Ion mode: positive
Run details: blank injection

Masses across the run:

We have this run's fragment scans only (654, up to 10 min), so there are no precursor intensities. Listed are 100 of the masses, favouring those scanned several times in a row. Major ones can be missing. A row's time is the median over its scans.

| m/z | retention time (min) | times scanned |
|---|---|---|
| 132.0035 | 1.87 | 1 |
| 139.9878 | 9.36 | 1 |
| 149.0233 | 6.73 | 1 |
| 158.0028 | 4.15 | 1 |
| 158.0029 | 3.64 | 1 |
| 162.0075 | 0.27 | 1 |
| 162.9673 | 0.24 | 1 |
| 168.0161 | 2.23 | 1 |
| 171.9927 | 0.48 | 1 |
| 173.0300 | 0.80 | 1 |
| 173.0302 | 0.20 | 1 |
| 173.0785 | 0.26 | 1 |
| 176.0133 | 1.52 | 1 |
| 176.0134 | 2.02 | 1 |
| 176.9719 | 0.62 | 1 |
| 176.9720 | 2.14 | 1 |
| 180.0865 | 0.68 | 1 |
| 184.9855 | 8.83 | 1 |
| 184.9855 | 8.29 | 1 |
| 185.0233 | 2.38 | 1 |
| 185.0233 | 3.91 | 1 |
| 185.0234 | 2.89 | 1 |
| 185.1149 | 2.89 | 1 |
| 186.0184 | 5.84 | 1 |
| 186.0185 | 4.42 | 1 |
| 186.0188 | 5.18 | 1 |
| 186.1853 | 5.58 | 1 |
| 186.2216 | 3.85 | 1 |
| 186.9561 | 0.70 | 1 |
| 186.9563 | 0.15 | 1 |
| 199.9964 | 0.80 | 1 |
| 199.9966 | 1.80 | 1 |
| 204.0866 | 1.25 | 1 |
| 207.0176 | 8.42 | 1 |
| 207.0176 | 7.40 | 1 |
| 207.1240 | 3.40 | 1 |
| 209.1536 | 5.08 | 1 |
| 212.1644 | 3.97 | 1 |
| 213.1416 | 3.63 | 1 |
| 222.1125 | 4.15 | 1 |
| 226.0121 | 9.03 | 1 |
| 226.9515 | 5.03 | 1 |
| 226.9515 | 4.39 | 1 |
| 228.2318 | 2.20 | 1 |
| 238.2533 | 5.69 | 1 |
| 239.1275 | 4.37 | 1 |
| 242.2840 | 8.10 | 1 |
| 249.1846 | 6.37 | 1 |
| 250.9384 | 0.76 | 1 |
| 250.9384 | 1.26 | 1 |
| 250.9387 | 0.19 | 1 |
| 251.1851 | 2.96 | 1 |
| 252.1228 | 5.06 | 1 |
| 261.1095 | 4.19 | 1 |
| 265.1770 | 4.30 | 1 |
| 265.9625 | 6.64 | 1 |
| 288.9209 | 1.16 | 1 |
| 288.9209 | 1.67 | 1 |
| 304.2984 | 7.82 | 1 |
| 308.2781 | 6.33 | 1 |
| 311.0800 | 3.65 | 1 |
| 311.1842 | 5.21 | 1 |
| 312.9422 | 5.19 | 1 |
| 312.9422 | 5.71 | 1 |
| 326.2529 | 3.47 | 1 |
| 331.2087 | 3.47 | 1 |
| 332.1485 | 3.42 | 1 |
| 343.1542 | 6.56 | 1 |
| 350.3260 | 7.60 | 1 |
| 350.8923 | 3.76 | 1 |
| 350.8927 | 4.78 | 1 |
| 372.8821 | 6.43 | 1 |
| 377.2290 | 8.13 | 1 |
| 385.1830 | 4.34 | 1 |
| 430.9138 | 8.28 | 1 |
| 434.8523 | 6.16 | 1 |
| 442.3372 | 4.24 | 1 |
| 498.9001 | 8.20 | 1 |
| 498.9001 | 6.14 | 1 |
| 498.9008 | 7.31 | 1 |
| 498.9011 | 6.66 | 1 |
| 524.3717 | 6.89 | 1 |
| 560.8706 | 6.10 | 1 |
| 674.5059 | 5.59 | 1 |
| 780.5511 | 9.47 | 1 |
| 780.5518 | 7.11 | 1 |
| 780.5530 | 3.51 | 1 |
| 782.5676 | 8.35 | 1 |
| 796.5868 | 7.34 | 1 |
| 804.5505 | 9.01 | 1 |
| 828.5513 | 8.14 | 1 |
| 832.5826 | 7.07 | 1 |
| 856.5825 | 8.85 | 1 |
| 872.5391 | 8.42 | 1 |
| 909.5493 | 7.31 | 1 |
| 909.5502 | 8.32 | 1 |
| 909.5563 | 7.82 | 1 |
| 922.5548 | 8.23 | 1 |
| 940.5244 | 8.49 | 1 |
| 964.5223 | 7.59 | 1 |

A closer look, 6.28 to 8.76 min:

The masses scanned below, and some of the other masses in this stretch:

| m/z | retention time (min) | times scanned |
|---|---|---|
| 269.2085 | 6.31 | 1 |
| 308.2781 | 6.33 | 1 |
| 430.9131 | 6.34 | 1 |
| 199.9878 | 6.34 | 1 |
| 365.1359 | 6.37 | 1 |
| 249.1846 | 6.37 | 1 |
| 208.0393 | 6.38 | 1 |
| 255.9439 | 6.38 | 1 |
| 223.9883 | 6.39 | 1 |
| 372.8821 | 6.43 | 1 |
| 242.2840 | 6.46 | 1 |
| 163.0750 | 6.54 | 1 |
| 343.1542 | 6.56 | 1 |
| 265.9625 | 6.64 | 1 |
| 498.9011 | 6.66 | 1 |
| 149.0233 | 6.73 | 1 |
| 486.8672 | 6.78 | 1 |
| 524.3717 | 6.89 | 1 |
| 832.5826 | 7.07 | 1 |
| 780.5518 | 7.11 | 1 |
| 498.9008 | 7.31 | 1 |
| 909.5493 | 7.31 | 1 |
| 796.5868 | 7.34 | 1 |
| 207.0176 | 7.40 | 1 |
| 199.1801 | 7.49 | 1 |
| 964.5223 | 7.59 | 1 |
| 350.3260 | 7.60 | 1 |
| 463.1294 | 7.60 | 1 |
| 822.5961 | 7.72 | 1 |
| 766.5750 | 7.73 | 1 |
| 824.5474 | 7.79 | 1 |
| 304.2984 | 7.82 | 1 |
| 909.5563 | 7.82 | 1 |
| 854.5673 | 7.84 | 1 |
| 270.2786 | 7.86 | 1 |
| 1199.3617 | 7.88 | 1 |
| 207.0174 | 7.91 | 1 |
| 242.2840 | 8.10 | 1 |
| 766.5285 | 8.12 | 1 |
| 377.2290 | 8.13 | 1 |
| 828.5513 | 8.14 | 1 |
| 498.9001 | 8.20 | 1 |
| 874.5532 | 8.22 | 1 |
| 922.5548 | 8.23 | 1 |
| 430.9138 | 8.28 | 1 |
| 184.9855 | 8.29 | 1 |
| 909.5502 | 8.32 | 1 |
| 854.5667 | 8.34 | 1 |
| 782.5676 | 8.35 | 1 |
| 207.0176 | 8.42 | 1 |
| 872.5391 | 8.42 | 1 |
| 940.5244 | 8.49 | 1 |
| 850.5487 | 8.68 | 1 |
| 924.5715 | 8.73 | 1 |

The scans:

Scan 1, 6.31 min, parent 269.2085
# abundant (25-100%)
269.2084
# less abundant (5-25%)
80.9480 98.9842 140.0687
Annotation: The ion is C14H30NaO3+. Another ion of the same compound would help confirm this.

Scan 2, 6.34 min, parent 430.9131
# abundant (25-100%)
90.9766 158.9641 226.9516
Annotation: Likely salt cluster ion.

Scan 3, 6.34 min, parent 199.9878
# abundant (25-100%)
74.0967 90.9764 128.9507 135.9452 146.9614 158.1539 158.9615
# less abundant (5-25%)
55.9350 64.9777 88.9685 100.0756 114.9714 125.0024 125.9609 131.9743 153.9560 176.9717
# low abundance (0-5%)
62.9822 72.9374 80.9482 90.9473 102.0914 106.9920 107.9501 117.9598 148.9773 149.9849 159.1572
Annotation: Likely inorganic or metal-containing ion.

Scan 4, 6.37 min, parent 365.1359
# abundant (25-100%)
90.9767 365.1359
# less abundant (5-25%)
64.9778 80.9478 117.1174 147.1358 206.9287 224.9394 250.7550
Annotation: Ion formula probably C20H22NaO5+. This scan alone may not settle the call.

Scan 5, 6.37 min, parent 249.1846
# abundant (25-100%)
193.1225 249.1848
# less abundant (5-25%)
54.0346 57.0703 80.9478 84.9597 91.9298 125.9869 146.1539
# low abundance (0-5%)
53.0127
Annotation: Likely formula C16H24O2 ([M+H]+, ion C16H25O2+). This scan alone may not settle the call.
Structure candidates for C16H24O2 [M+H]+, most likely first: 1-(4-butoxyphenyl)-3,3-dimethylbutan-1-one, CCCCOc1ccc(C(=O)CC(C)(C)C)cc1, p=0.10 | CCC(C)(C)C(=O)c1ccc(OC(C)(C)C)cc1, p=0.03 | not listed, p=0.87
Peak formulas, by exact mass: 57.0703 C4H9+ | 193.1225 C12H17O2+ | 249.1848 C16H25O2+ (precursor)

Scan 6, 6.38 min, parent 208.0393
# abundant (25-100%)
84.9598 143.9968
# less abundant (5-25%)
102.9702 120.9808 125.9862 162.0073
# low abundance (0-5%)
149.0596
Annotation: Likely calcium adduct ion: CaC7H10N3O2+.

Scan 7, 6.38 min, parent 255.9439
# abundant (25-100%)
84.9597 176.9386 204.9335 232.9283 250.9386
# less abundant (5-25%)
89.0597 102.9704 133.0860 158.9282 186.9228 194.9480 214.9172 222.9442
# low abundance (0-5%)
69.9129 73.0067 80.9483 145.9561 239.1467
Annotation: Likely inorganic or metal-containing ion.

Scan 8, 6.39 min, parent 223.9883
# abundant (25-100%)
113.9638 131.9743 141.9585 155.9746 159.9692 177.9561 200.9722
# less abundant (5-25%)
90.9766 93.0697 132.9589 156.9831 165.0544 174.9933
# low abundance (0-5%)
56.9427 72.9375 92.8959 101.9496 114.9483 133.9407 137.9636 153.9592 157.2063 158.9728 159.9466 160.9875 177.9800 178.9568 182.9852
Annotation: Likely inorganic or metal-containing ion.

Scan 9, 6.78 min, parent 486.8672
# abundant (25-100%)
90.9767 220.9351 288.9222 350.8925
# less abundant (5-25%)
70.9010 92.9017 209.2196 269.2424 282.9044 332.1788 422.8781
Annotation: Likely inorganic or metal-containing ion.

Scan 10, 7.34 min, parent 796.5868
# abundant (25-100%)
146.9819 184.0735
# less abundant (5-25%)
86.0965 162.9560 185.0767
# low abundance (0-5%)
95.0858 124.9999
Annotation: Ion formula probably C45H83NO8P+.
Peak formulas, by exact mass: 86.0965 C5H12N+ | 184.0735 C5H15NO4P+

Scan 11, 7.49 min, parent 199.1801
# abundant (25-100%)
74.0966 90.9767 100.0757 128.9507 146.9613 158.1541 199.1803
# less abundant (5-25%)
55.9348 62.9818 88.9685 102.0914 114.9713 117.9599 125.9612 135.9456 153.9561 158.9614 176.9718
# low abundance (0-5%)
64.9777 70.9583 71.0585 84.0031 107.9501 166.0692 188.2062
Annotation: Ion formula probably C11H23N2O+. Much of the strong signal is not assigned to this ion.

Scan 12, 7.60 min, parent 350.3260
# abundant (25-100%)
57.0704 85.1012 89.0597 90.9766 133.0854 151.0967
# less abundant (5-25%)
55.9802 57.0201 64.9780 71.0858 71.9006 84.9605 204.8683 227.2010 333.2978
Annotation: [M+NH4]+ of C19H40O4; a weak lead is 2-[2-(2-tridecoxyethoxy)ethoxy]ethanol, CCCCCCCCCCCCCOCCOCCOCCO or something close to it.
Structure candidates for C19H40O4 [M+NH4]+, most likely first: 2-[2-(2-tridecoxyethoxy)ethoxy]ethanol, CCCCCCCCCCCCCOCCOCCOCCO, p=0.38 | 2-[2-[2-(11-methyldodecoxy)ethoxy]ethoxy]ethanol, CC(C)CCCCCCCCCCOCCOCCOCCO, p=0.07 | not listed, p=0.55
Peak formulas, by exact mass: 57.0704 C4H9+ | 71.0858 C5H11+ | 85.1012 C6H13+ | 151.0967 C6H15O4+

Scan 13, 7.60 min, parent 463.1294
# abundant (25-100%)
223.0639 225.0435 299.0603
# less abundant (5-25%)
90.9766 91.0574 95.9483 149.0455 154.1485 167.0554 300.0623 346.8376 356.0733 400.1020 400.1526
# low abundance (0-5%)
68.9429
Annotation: Likely siloxane background ion.

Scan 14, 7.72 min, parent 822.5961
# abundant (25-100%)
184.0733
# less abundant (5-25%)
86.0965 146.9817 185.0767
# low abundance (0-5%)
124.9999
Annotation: Ion formula probably C47H85NO8P+.
Peak formulas, by exact mass: 86.0965 C5H12N+ | 184.0733 C5H15NO4P+

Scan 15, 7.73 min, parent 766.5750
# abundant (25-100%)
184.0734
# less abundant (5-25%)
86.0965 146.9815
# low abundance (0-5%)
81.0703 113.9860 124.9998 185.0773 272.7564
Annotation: Ion formula probably C44H81NO7P+. Likely class: Glycerophospholipids.
Peak formulas, by exact mass: 86.0965 C5H12N+ | 184.0734 C5H15NO4P+

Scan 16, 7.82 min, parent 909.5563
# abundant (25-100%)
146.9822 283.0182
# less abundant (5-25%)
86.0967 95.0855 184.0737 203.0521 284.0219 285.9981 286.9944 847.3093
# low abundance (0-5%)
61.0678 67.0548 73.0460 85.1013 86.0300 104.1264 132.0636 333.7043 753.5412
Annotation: No formula scored well. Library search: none.

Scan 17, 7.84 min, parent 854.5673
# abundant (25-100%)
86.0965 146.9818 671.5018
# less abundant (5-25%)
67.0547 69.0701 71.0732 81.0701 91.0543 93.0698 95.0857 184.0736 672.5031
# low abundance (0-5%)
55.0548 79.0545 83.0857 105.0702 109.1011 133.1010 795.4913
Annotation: Likely formula C48H82NO8P ([M+Na]+, ion C48H82NNaO8P+).
Peak formulas, by exact mass: 67.0547 C5H7+ | 69.0701 C5H9+ | 79.0545 C6H7+ | 81.0701 C6H9+ | 86.0965 C5H12N+ | 91.0543 C7H7+ | 93.0698 C7H9+ | 95.0857 C7H11+ | 146.9818 C2H5NaO4P+ | 795.4913 C45H73NaO8P+

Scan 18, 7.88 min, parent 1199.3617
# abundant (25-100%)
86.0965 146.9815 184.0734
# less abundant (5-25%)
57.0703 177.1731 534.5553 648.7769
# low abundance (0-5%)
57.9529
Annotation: No formula scored well. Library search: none.

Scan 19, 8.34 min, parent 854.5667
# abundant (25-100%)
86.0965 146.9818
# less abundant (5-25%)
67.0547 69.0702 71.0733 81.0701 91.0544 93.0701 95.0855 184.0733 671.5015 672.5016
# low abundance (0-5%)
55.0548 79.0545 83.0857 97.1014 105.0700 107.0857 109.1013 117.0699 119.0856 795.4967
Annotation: Likely formula C48H82NO8P ([M+Na]+, ion C48H82NNaO8P+).
Peak formulas, by exact mass: 67.0547 C5H7+ | 69.0702 C5H9+ | 81.0701 C6H9+ | 86.0965 C5H12N+ | 91.0544 C7H7+ | 93.0701 C7H9+ | 95.0855 C7H11+ | 146.9818 C2H5NaO4P+

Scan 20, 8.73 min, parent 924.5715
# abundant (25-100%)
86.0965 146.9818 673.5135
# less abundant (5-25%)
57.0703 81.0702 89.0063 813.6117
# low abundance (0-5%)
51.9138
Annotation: No formula scored well. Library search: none.

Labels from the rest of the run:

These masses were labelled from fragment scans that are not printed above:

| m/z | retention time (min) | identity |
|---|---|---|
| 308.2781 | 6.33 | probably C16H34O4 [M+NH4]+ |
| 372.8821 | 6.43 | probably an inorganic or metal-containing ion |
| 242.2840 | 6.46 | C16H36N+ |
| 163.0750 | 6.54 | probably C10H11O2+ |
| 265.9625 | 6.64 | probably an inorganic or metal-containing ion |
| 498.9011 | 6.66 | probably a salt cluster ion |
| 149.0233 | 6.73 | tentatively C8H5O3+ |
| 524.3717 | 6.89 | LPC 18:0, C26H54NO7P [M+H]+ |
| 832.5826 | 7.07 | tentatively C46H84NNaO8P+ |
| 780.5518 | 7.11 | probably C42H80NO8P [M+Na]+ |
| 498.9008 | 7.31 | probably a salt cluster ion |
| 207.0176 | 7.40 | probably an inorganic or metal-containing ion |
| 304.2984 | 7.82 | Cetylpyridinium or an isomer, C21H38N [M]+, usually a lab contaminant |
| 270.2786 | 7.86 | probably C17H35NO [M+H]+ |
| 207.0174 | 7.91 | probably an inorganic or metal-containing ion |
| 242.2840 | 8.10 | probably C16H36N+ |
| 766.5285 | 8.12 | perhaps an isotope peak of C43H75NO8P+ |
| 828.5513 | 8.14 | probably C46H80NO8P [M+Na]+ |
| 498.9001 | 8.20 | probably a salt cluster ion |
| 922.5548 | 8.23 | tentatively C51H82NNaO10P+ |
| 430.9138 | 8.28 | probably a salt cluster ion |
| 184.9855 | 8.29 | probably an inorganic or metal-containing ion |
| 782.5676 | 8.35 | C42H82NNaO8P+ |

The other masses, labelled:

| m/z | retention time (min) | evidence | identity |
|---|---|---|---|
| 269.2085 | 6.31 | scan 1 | probably C14H30NaO3+ |
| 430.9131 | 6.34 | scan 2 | probably a salt cluster ion |
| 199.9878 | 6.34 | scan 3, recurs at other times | probably an inorganic or metal-containing ion (perhaps background, or a peak's tail) |
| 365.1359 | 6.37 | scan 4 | tentatively C20H22NaO5+ |
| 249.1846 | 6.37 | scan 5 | probably C16H24O2 [M+H]+ |
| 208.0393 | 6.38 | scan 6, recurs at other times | probably a calcium adduct ion (perhaps background, or a peak's tail) |
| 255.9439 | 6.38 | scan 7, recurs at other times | probably an inorganic or metal-containing ion (perhaps background, or a peak's tail) |
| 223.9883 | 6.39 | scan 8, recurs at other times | probably an inorganic or metal-containing ion (perhaps background, or a peak's tail) |
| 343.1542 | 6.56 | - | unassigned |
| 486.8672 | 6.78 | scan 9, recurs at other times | probably an inorganic or metal-containing ion (perhaps background, or a peak's tail) |
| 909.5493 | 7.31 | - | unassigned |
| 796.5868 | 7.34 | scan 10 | tentatively C45H83NO8P+ |
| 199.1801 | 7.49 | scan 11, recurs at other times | tentatively C11H23N2O+ (the spectrum may be mixed) (perhaps background, or a peak's tail) |
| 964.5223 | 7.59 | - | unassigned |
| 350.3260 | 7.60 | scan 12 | tentatively 2-[2-(2-tridecoxyethoxy)ethoxy]ethanol or an isomer, C19H40O4 [M+NH4]+, usually a lab contaminant |
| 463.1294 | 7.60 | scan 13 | probably a siloxane background ion |
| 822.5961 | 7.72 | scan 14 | tentatively C47H85NO8P+ |
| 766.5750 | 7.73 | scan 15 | tentatively C44H81NO7P+ |
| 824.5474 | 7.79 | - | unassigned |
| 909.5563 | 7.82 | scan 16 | unassigned |
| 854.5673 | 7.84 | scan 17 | probably C48H82NO8P [M+Na]+ |
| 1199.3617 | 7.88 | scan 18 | unassigned |
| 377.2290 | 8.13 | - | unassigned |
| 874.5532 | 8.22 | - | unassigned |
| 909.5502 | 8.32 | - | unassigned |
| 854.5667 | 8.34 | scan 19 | probably C48H82NO8P [M+Na]+ |
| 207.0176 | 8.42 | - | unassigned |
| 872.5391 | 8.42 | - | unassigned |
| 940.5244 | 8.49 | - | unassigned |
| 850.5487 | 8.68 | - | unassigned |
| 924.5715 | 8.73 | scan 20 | unassigned |